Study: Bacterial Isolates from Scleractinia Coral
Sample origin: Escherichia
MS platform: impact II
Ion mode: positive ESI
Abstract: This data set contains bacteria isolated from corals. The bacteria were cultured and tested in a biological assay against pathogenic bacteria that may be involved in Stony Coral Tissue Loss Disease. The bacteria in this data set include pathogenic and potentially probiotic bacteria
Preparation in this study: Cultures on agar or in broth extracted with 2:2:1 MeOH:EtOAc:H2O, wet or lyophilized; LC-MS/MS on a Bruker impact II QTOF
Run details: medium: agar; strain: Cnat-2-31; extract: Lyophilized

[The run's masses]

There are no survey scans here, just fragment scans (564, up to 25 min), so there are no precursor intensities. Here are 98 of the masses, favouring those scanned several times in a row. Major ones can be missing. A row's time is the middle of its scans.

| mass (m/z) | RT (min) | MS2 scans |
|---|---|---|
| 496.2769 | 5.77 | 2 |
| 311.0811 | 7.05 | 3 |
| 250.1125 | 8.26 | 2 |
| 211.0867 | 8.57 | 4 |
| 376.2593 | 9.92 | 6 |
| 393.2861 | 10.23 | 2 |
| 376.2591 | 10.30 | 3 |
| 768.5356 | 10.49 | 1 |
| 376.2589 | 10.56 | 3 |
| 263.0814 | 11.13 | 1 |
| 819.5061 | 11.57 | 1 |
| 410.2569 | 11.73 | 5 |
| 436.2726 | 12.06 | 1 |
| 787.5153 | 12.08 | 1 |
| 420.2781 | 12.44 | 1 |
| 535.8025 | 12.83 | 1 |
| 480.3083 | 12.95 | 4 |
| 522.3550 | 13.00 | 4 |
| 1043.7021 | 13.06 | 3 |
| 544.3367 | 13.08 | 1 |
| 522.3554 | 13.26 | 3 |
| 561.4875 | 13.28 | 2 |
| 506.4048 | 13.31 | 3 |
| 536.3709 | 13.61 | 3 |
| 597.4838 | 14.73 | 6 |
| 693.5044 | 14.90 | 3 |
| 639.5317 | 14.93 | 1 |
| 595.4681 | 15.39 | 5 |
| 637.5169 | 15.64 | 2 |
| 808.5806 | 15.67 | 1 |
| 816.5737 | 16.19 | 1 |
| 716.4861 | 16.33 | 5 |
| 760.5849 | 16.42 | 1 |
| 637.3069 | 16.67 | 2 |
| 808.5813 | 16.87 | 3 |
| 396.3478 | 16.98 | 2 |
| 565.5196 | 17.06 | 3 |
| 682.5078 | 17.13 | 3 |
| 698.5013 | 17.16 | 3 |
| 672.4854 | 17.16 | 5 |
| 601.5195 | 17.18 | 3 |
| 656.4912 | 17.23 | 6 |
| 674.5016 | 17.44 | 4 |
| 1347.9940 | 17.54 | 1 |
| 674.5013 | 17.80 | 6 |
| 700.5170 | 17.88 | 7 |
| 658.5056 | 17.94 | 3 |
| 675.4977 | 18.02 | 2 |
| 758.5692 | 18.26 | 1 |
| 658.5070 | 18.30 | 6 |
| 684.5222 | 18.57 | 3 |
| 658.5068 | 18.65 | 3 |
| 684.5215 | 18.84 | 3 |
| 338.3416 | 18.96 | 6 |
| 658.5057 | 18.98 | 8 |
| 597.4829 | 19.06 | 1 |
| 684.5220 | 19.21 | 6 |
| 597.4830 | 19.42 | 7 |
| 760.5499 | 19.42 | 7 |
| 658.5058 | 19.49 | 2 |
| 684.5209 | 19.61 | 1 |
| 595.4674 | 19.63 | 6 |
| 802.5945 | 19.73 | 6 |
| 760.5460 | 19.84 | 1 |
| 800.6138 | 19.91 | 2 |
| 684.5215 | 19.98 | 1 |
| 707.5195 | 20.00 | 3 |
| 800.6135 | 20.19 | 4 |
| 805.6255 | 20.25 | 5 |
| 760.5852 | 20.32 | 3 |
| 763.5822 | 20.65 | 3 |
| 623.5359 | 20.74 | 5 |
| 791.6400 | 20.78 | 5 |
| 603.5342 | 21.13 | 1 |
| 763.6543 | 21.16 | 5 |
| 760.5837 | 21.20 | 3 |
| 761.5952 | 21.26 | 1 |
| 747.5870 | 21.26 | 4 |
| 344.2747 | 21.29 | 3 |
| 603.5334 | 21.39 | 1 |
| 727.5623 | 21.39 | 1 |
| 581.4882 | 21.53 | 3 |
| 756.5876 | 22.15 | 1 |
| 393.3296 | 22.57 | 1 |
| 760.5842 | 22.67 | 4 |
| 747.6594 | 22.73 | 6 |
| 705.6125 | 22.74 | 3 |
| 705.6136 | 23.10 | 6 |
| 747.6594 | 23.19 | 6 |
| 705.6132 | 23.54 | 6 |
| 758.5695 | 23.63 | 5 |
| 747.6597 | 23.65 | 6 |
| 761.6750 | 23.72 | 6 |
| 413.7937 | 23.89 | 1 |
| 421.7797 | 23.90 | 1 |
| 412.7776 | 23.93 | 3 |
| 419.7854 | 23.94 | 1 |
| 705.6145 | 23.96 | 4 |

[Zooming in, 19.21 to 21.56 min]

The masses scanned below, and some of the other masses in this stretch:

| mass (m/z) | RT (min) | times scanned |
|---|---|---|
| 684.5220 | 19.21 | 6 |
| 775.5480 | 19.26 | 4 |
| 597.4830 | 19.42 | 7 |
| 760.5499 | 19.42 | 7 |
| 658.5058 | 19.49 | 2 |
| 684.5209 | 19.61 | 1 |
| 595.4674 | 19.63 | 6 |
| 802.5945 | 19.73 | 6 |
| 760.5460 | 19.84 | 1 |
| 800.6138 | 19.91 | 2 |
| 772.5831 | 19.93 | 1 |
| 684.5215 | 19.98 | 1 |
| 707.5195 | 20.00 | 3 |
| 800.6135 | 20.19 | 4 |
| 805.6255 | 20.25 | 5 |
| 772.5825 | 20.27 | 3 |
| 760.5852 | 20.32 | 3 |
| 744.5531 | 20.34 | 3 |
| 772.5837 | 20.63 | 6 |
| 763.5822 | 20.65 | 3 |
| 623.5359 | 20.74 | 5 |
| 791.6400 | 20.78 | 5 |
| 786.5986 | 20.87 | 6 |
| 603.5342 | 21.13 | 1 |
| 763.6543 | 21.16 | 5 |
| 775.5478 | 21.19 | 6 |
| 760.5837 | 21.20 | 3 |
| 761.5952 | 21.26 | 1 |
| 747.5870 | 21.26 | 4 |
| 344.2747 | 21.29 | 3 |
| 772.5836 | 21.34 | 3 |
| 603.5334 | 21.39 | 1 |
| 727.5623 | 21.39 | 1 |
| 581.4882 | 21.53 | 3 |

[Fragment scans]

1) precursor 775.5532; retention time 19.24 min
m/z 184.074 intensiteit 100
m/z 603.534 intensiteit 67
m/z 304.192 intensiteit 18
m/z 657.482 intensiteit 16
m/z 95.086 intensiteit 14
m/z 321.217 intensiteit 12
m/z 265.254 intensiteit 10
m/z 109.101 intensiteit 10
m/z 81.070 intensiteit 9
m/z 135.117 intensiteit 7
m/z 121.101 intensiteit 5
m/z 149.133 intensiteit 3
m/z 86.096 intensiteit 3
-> Fragments with one fitting formula: 135.117 C10H15+, 121.101 C9H13+, 109.101 C8H13+, 95.086 C7H11+, 81.070 C6H9+. No formula scored well. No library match.

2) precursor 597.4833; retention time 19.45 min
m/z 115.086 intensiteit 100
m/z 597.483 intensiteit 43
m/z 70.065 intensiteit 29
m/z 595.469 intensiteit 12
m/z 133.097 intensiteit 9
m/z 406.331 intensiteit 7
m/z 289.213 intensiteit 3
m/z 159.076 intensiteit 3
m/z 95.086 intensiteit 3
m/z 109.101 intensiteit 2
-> Tentative composition C34H65N2O6+. (p = 0.70).
Peak assignments:
- m/z 70.065 C4H8N+
- m/z 115.086 C5H11N2O+
- m/z 133.097 C5H13N2O2+
- m/z 406.331 C25H44NO3+
- m/z 597.483 precursor

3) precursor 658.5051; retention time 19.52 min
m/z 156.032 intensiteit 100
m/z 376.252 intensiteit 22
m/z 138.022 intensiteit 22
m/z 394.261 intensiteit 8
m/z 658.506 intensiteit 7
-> Ranked ion formulas (unconfirmed): C37H72NO6S+ 0.72. Under C37H72NO6S+: assigned ions: 394.261 C19H40NO5S+, 376.252 C19H38NO4S+, 156.032 C3H10NO4S+. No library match.

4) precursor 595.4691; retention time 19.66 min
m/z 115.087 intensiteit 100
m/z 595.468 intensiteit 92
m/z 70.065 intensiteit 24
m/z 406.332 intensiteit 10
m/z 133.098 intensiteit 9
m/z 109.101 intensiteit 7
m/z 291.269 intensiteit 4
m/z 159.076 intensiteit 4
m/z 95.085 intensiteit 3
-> Likely formula C34H62N2O6 ([M+H]+, ion C34H63N2O6+). (p = 0.81).
Peak assignments:
- m/z 70.065 C4H8N+
- m/z 109.101 C8H13+
- m/z 115.087 C5H11N2O+
- m/z 133.098 C5H13N2O2+
- m/z 291.269 C20H35O+
- m/z 406.332 C25H44NO3+
- m/z 595.468 precursor

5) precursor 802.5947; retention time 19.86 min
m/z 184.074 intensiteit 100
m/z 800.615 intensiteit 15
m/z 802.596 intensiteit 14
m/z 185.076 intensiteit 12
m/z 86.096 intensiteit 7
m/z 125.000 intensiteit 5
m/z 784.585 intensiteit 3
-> Lipid PC 36:2;O (C44H84NO9P, [M+H]+); chains and positions are not fixed. (p = 0.92).
Peak assignments:
- m/z 86.096 C5H12N+
- m/z 125.000 C2H6O4P+
- m/z 184.074 C5H15NO4P+
- m/z 802.596 precursor

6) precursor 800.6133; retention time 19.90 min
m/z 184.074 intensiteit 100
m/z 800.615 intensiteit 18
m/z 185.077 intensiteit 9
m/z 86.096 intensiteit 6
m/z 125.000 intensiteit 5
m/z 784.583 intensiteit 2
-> The ion is C45H87NO8P+. (p = 1.00). Class: Glycerophospholipids.
Peak assignments:
- m/z 86.096 C5H12N+
- m/z 125.000 C2H6O4P+
- m/z 184.074 C5H15NO4P+
- m/z 800.615 precursor

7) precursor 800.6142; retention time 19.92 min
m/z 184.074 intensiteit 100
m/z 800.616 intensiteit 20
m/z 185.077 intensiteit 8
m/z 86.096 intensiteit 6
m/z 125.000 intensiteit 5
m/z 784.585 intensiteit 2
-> The ion is C45H87NO8P+. (p = 1.00).
Peak assignments:
- m/z 86.096 C5H12N+
- m/z 125.000 C2H6O4P+
- m/z 184.074 C5H15NO4P+
- m/z 800.616 precursor

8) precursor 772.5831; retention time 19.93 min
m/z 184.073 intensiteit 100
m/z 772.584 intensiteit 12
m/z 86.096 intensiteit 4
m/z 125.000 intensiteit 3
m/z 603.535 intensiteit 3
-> Likely formula C43H82NO8P ([M+H]+, ion C43H83NO8P+). (p = 0.99).
Peak assignments:
- m/z 184.073 C5H15NO4P+
- m/z 772.584 precursor

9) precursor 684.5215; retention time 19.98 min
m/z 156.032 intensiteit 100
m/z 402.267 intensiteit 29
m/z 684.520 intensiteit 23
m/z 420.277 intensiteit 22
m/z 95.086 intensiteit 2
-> Likely formula C39H73NO6S ([M+H]+, ion C39H74NO6S+). (p = 0.74).
Peak assignments:
- m/z 156.032 C3H10NO4S+
- m/z 402.267 C21H40NO4S+
- m/z 420.277 C21H42NO5S+
- m/z 684.520 precursor
Ranked candidates for C39H73NO6S [M+H]+:
- CCCCCCCCC=CCCCCCCCC(=O)NC(COC(=O)CCCCCCCC=CCCCCCCCC)CS(=O)(=O)O (in silico): 0.08
- CCCCCCCCC=CCCCCCCCC(=O)N(CC(O)CS(=O)(=O)O)C(=O)CCCCCCCC=CCCCCCCCC (in silico): 0.03
- none of these: 0.89

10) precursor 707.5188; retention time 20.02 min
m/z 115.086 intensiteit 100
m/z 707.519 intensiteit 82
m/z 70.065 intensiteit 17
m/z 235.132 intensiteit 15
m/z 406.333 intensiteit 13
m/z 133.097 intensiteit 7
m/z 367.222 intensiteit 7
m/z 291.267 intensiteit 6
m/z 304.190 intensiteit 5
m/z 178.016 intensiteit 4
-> Tentative composition C40H71N2O8+. (p = 0.61).
Peak assignments:
- m/z 70.065 C4H8N+
- m/z 115.086 C5H11N2O+
- m/z 133.097 C5H13N2O2+
- m/z 235.132 C14H19O3+
- m/z 291.267 C20H35O+
- m/z 304.190 C18H26NO3+
- m/z 367.222 C19H31N2O5+
- m/z 406.333 C25H44NO3+
- m/z 707.519 precursor

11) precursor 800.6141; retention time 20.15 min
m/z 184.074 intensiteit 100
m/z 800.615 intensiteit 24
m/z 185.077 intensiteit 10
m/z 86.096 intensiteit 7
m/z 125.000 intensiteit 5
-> The ion is C45H87NO8P+. (p = 1.00).
Peak assignments:
- m/z 86.096 C5H12N+
- m/z 125.000 C2H6O4P+
- m/z 184.074 C5H15NO4P+
- m/z 800.615 precursor

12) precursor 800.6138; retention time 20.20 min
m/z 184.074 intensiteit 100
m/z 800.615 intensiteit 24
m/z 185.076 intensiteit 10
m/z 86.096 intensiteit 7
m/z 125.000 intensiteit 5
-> The ion is C45H87NO8P+. (p = 1.00).
Peak assignments:
- m/z 86.096 C5H12N+
- m/z 125.000 C2H6O4P+
- m/z 184.074 C5H15NO4P+
- m/z 800.615 precursor

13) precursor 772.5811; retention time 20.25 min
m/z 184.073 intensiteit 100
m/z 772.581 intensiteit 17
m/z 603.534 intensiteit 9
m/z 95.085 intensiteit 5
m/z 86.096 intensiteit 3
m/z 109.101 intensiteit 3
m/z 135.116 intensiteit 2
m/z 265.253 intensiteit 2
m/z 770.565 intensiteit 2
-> The ion is C43H83NO8P+. (p = 0.99).
Peak assignments:
- m/z 95.085 C7H11+
- m/z 184.073 C5H15NO4P+
- m/z 603.534 C39H71O4+
- m/z 772.581 precursor

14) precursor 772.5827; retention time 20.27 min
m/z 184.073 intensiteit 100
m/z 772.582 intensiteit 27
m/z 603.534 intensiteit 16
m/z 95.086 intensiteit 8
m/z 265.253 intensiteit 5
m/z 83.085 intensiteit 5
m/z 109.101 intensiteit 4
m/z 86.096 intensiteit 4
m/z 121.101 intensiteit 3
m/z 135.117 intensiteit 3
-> The ion is C43H83NO8P+. (p = 0.99). Class: Glycerophospholipids.
Peak assignments:
- m/z 83.085 C6H11+
- m/z 95.086 C7H11+
- m/z 109.101 C8H13+
- m/z 184.073 C5H15NO4P+
- m/z 265.253 C18H33O+
- m/z 603.534 C39H71O4+
- m/z 772.582 precursor

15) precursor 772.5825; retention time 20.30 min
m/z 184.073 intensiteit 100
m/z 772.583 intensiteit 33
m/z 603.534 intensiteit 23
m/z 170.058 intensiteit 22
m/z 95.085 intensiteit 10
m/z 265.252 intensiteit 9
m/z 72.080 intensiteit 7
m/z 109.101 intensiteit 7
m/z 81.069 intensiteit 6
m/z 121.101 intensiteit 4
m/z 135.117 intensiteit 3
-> The ion is C43H83NO8P+. (p = 0.99).
Peak assignments:
- m/z 72.080 C4H10N+
- m/z 81.069 C6H9+
- m/z 95.085 C7H11+
- m/z 109.101 C8H13+
- m/z 121.101 C9H13+
- m/z 170.058 C4H13NO4P+
- m/z 184.073 C5H15NO4P+
- m/z 265.252 C18H33O+
- m/z 603.534 C39H71O4+
- m/z 772.583 precursor

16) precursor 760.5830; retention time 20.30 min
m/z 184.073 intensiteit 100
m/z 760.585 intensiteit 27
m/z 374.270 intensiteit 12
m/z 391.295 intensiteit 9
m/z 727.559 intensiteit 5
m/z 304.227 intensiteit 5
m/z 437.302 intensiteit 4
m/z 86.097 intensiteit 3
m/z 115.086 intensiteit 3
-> Lipid: PC 34:1 (C42H82NO8P, [M+H]+).
Peak assignments:
- m/z 184.073 C5H15NO4P+
- m/z 304.227 C19H30NO2+
- m/z 374.270 C23H36NO3+
- m/z 391.295 C21H44O4P+
- m/z 760.585 precursor

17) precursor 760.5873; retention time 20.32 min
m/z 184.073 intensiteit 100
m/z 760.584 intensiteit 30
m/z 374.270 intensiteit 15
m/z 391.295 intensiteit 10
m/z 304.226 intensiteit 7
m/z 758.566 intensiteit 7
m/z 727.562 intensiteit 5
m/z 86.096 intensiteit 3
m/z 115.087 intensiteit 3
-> [M+H]+ of PC 34:1, C42H82NO8P (rule-based lipid annotation).
Peak assignments:
- m/z 184.073 C5H15NO4P+
- m/z 304.226 C19H30NO2+
- m/z 374.270 C23H36NO3+
- m/z 760.584 precursor

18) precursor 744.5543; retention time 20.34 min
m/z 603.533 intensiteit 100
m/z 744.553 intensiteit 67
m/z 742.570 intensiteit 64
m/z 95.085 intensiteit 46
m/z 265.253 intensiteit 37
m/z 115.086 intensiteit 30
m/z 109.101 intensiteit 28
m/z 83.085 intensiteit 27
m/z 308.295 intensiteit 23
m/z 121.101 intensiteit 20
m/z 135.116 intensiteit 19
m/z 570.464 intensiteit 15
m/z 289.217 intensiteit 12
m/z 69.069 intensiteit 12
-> Lipid: PE 36:2 (C41H78NO8P, [M+H]+).
Peak assignments:
- m/z 69.069 C5H9+
- m/z 83.085 C6H11+
- m/z 95.085 C7H11+
- m/z 109.101 C8H13+
- m/z 121.101 C9H13+
- m/z 135.116 C10H15+
- m/z 265.253 C18H33O+
- m/z 289.217 C19H29O2+
- m/z 308.295 C20H38NO+
- m/z 570.464 C33H65NO4P+
- m/z 603.533 C39H71O4+
- m/z 744.553 precursor

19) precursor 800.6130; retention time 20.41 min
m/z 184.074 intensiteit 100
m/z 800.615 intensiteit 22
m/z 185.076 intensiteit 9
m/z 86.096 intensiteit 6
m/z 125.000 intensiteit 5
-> The ion is C45H87NO8P+. (p = 1.00).
Peak assignments:
- m/z 86.096 C5H12N+
- m/z 125.000 C2H6O4P+
- m/z 184.074 C5H15NO4P+
- m/z 800.615 precursor

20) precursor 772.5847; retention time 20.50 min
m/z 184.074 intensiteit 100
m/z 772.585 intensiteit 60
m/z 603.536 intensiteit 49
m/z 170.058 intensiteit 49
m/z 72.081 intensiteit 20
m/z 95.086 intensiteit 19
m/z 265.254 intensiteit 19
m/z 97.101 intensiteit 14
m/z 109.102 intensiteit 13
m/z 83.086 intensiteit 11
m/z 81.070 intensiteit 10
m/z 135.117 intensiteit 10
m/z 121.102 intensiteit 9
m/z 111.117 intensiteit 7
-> The ion is C43H83NO8P+. (p = 0.99). Class: Glycerophospholipids.
Peak assignments:
- m/z 72.081 C4H10N+
- m/z 81.070 C6H9+
- m/z 83.086 C6H11+
- m/z 95.086 C7H11+
- m/z 97.101 C7H13+
- m/z 109.102 C8H13+
- m/z 111.117 C8H15+
- m/z 121.102 C9H13+
- m/z 135.117 C10H15+
- m/z 170.058 C4H13NO4P+
- m/z 184.074 C5H15NO4P+
- m/z 265.254 C18H33O+
- m/z 603.536 C39H71O4+
- m/z 772.585 precursor

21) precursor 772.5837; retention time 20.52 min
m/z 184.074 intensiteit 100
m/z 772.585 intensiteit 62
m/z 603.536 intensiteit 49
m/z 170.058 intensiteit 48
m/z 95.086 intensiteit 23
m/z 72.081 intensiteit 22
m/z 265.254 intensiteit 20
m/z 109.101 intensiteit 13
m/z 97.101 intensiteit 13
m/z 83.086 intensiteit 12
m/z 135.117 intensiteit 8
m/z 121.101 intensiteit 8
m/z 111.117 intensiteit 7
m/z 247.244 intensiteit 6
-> The ion is C43H83NO8P+. (p = 0.99).
Peak assignments:
- m/z 72.081 C4H10N+
- m/z 83.086 C6H11+
- m/z 95.086 C7H11+
- m/z 97.101 C7H13+
- m/z 109.101 C8H13+
- m/z 111.117 C8H15+
- m/z 121.101 C9H13+
- m/z 135.117 C10H15+
- m/z 170.058 C4H13NO4P+
- m/z 184.074 C5H15NO4P+
- m/z 265.254 C18H33O+
- m/z 603.536 C39H71O4+
- m/z 772.585 precursor

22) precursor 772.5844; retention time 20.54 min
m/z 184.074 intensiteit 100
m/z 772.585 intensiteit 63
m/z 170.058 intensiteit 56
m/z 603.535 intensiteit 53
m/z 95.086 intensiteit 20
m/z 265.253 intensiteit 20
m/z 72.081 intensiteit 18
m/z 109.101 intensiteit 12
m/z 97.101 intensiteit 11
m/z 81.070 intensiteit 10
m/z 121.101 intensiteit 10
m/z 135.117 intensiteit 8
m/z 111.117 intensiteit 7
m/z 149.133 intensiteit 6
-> The ion is C43H83NO8P+. (p = 0.99). Class: Glycerophospholipids.
Peak assignments:
- m/z 72.081 C4H10N+
- m/z 81.070 C6H9+
- m/z 95.086 C7H11+
- m/z 97.101 C7H13+
- m/z 109.101 C8H13+
- m/z 111.117 C8H15+
- m/z 121.101 C9H13+
- m/z 135.117 C10H15+
- m/z 149.133 C11H17+
- m/z 170.058 C4H13NO4P+
- m/z 184.074 C5H15NO4P+
- m/z 265.253 C18H33O+
- m/z 603.535 C39H71O4+
- m/z 772.585 precursor

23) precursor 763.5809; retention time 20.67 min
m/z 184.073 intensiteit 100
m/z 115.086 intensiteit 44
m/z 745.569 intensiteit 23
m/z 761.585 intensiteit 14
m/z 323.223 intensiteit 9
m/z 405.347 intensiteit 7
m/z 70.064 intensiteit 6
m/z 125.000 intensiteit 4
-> Precursor loses H2O to 745.569. Fragments with one fitting formula: 115.086 C5H11N2O+. No formula scored well. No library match.

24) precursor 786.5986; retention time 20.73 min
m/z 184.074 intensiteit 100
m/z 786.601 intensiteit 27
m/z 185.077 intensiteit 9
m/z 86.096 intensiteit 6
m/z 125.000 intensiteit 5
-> Lipid: PC 36:2 (C44H84NO8P, [M+H]+).
Peak assignments:
- m/z 86.096 C5H12N+
- m/z 125.000 C2H6O4P+
- m/z 184.074 C5H15NO4P+
- m/z 786.601 precursor

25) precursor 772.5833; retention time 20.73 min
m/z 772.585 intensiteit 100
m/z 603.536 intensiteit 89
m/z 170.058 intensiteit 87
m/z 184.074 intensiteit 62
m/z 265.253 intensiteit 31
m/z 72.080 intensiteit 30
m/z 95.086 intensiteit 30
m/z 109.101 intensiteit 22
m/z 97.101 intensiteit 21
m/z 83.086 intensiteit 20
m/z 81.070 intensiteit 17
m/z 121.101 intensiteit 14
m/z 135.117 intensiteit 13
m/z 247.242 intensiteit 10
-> The ion is C43H83NO8P+. (p = 0.99).
Peak assignments:
- m/z 72.080 C4H10N+
- m/z 81.070 C6H9+
- m/z 83.086 C6H11+
- m/z 95.086 C7H11+
- m/z 97.101 C7H13+
- m/z 109.101 C8H13+
- m/z 121.101 C9H13+
- m/z 135.117 C10H15+
- m/z 170.058 C4H13NO4P+
- m/z 184.074 C5H15NO4P+
- m/z 247.242 C18H31+
- m/z 265.253 C18H33O+
- m/z 603.536 C39H71O4+
- m/z 772.585 precursor

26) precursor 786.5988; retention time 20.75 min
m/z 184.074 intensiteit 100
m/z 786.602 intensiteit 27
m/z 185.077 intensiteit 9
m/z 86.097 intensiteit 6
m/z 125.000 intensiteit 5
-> PC 36:2, C44H84NO8P, [M+H]+; phosphatidylcholine by its class-specific fragments.
Peak assignments:
- m/z 86.097 C5H12N+
- m/z 125.000 C2H6O4P+
- m/z 786.602 precursor

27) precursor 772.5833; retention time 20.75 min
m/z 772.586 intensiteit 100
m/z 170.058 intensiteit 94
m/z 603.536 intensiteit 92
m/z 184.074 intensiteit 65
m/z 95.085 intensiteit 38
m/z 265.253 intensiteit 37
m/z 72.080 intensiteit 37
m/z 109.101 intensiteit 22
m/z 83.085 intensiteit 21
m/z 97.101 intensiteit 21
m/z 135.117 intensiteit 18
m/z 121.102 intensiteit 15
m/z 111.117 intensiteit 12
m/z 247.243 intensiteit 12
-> The ion is C43H83NO8P+. (p = 0.99).
Peak assignments:
- m/z 72.080 C4H10N+
- m/z 83.085 C6H11+
- m/z 95.085 C7H11+
- m/z 97.101 C7H13+
- m/z 109.101 C8H13+
- m/z 111.117 C8H15+
- m/z 121.102 C9H13+
- m/z 135.117 C10H15+
- m/z 170.058 C4H13NO4P+
- m/z 184.074 C5H15NO4P+
- m/z 247.243 C18H31+
- m/z 265.253 C18H33O+
- m/z 603.536 C39H71O4+
- m/z 772.586 precursor

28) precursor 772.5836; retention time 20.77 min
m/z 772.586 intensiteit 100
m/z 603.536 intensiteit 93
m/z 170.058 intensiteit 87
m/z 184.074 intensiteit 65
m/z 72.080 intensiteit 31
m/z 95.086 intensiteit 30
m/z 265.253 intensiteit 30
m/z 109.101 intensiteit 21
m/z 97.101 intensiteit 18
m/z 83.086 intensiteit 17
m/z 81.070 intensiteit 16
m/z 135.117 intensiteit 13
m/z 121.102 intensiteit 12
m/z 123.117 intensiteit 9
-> The ion is C43H83NO8P+. (p = 0.99).
Peak assignments:
- m/z 72.080 C4H10N+
- m/z 81.070 C6H9+
- m/z 83.086 C6H11+
- m/z 95.086 C7H11+
- m/z 97.101 C7H13+
- m/z 109.101 C8H13+
- m/z 121.102 C9H13+
- m/z 123.117 C9H15+
- m/z 135.117 C10H15+
- m/z 170.058 C4H13NO4P+
- m/z 184.074 C5H15NO4P+
- m/z 265.253 C18H33O+
- m/z 603.536 C39H71O4+
- m/z 772.586 precursor

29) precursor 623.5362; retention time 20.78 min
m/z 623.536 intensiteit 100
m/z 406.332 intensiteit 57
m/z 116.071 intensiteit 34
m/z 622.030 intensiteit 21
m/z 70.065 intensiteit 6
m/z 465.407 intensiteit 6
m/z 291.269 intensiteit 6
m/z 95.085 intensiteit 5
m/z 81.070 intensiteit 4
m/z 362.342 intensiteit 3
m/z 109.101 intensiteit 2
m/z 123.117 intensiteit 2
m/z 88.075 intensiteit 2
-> Likely formula C37H70N2O5 ([M+H]+, ion C37H71N2O5+). (p = 0.85). Class: Carboxylic acids and derivatives. A better scan would help confirm this.
Peak assignments:
- m/z 70.065 C4H8N+
- m/z 81.070 C6H9+
- m/z 95.085 C7H11+
- m/z 109.101 C8H13+
- m/z 116.071 C5H10NO2+
- m/z 291.269 C20H35O+
- m/z 362.342 C24H44NO+
- m/z 406.332 C25H44NO3+
- m/z 465.407 C28H53N2O3+
- m/z 623.536 precursor
Ranked candidates for C37H70N2O5 [M+H]+:
- CCCCCCC=CCCCCCCCC(=O)OC(CCCCCCCC)CCCCCCC(=O)NC(CCCN)C(=O)O: 0.29
- CCCCCCC=CCCCCCCCC(=O)OC(CCCCCCC)CCCCCCCC(=O)NC(CCCN)C(=O)O (in silico): 0.06
- CCCCCCCCC=CCCCC(CCCCCCCC(=O)NC(CCCN)C(=O)O)OC(=O)CCCCCCCCC: 0.04
- CCCCCC=CCCCCCCCC(=O)OC(CCCCCCCC)CCCCCCCC(=O)NC(CCCN)C(=O)O: 0.03
- none of these: 0.58

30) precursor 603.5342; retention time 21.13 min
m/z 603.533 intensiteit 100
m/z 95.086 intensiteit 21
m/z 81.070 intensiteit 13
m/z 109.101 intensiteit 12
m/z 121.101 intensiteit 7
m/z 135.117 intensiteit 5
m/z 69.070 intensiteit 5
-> The ion is C39H71O4+. (p = 1.00).
Peak assignments:
- m/z 69.070 C5H9+
- m/z 81.070 C6H9+
- m/z 95.086 C7H11+
- m/z 109.101 C8H13+
- m/z 121.101 C9H13+
- m/z 135.117 C10H15+
- m/z 603.533 precursor

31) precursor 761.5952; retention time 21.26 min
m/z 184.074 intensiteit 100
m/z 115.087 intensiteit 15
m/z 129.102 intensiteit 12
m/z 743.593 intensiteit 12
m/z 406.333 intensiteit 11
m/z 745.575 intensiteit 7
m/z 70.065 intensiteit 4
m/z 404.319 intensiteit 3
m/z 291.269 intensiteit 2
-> Fragments with one fitting formula: 129.102 C6H13N2O+, 115.087 C5H11N2O+. No formula scored well. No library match.

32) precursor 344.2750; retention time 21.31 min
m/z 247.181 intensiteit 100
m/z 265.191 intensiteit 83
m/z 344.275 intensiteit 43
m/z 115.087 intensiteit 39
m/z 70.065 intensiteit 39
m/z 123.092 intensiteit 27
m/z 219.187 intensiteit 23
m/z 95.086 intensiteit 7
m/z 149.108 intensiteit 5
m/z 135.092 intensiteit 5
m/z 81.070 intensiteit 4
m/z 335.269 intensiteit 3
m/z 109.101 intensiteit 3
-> Fragments with one fitting formula: 123.092 C7H11N2+, 115.087 C5H11N2O+, 95.086 C7H11+, 70.065 C4H8N+. No formula scored well. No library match.

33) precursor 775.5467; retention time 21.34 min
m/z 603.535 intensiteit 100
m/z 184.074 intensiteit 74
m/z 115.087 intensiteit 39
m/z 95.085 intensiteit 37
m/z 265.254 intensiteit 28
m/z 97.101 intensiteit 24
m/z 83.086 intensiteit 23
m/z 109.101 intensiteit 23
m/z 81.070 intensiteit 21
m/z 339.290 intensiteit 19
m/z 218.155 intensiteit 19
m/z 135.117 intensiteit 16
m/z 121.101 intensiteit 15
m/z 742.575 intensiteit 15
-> Fragments with one fitting formula: 135.117 C10H15+, 121.101 C9H13+, 115.087 C5H11N2O+, 109.101 C8H13+, 97.101 C7H13+, 95.085 C7H11+, 83.086 C6H11+, 81.070 C6H9+. No formula scored well. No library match.

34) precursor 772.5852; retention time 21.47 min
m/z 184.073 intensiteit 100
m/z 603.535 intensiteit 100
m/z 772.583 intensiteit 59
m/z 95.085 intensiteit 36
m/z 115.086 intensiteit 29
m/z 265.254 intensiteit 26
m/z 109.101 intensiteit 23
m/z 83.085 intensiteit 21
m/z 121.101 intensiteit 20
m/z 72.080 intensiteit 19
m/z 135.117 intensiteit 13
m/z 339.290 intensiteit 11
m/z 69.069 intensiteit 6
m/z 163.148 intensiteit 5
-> The ion is C43H83NO8P+. (p = 0.99).
Peak assignments:
- m/z 69.069 C5H9+
- m/z 72.080 C4H10N+
- m/z 83.085 C6H11+
- m/z 95.085 C7H11+
- m/z 109.101 C8H13+
- m/z 121.101 C9H13+
- m/z 135.117 C10H15+
- m/z 163.148 C12H19+
- m/z 184.073 C5H15NO4P+
- m/z 265.254 C18H33O+
- m/z 339.290 C21H39O3+
- m/z 603.535 C39H71O4+
- m/z 772.583 precursor

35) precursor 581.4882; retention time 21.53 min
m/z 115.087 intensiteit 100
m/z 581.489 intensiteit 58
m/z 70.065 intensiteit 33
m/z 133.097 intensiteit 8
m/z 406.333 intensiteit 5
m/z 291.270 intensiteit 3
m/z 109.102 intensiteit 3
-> Likely formula C34H64N2O5 ([M+H]+, ion C34H65N2O5+). (p = 0.96). Class: Carboxylic acids and derivatives.
Peak assignments:
- m/z 70.065 C4H8N+
- m/z 115.087 C5H11N2O+
- m/z 133.097 C5H13N2O2+
- m/z 406.333 C25H44NO3+
- m/z 581.489 precursor
Ranked candidates for C34H64N2O5 [M+H]+:
- CCCCCC=CCCCCCCCC(=O)OC(CCCCCC)CCCCCCC(=O)NC(CCCN)C(=O)O: 0.07
- CCCCCCCCCC=CC(CCCCCCC(=O)NC(CCCN)C(=O)O)OC(=O)CCCCCCCCC: 0.05
- CCCCCCC=CCCCCCCCC(=O)OC(CCCCCC)CCCCCC(=O)NC(CCCN)C(=O)O: 0.03
- CCCCC=CCCCCCCCC(=O)OC(CCCCCCC)CCCCCCC(=O)NC(CCCN)C(=O)O: 0.03
- none of these: 0.82

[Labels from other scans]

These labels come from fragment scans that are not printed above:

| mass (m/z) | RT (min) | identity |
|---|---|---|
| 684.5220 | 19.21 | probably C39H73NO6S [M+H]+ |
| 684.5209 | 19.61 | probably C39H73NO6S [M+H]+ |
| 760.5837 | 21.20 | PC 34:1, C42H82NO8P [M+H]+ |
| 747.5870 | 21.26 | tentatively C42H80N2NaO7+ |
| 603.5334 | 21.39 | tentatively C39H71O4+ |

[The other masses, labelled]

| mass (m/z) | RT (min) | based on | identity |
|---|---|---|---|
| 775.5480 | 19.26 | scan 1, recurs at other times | no label (perhaps background, or a peak's tail) |
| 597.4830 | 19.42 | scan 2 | tentatively C34H65N2O6+ |
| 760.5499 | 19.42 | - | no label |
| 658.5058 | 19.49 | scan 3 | no label |
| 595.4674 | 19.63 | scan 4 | probably C34H62N2O6 [M+H]+ |
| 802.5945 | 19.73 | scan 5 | PC 36:2;O, C44H84NO9P [M+H]+ |
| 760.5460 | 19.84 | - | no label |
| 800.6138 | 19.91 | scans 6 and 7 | C45H87NO8P+ |
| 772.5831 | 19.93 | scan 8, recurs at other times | probably C43H82NO8P [M+H]+ (perhaps background, or a peak's tail) |
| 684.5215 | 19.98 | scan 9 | probably C39H73NO6S [M+H]+ |
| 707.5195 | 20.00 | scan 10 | tentatively C40H71N2O8+ |
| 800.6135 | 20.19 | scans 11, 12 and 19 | C45H87NO8P+ |
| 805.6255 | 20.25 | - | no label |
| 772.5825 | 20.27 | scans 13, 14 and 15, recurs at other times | C43H83NO8P+ (perhaps background, or a peak's tail) |
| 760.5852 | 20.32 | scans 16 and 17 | PC 34:1, C42H82NO8P [M+H]+ |
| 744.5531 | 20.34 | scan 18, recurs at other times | PE 36:2, C41H78NO8P [M+H]+ (perhaps background, or a peak's tail) |
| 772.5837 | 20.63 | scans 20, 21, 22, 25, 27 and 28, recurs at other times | C43H83NO8P+ (perhaps background, or a peak's tail) |
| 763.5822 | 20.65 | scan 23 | no label |
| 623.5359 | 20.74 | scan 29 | probably C37H70N2O5 [M+H]+ |
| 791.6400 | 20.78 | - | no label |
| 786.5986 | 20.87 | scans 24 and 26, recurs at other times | PC 36:2, C44H84NO8P [M+H]+ (perhaps background, or a peak's tail) |
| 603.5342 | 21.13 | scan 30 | C39H71O4+ |
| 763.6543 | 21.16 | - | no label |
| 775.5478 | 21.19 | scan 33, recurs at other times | no label (perhaps background, or a peak's tail) |
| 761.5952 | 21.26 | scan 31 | no label |
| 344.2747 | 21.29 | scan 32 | no label |
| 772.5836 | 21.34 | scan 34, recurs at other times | C43H83NO8P+ (perhaps background, or a peak's tail) |
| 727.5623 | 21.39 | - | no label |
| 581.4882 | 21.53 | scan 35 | probably C34H64N2O5 [M+H]+ |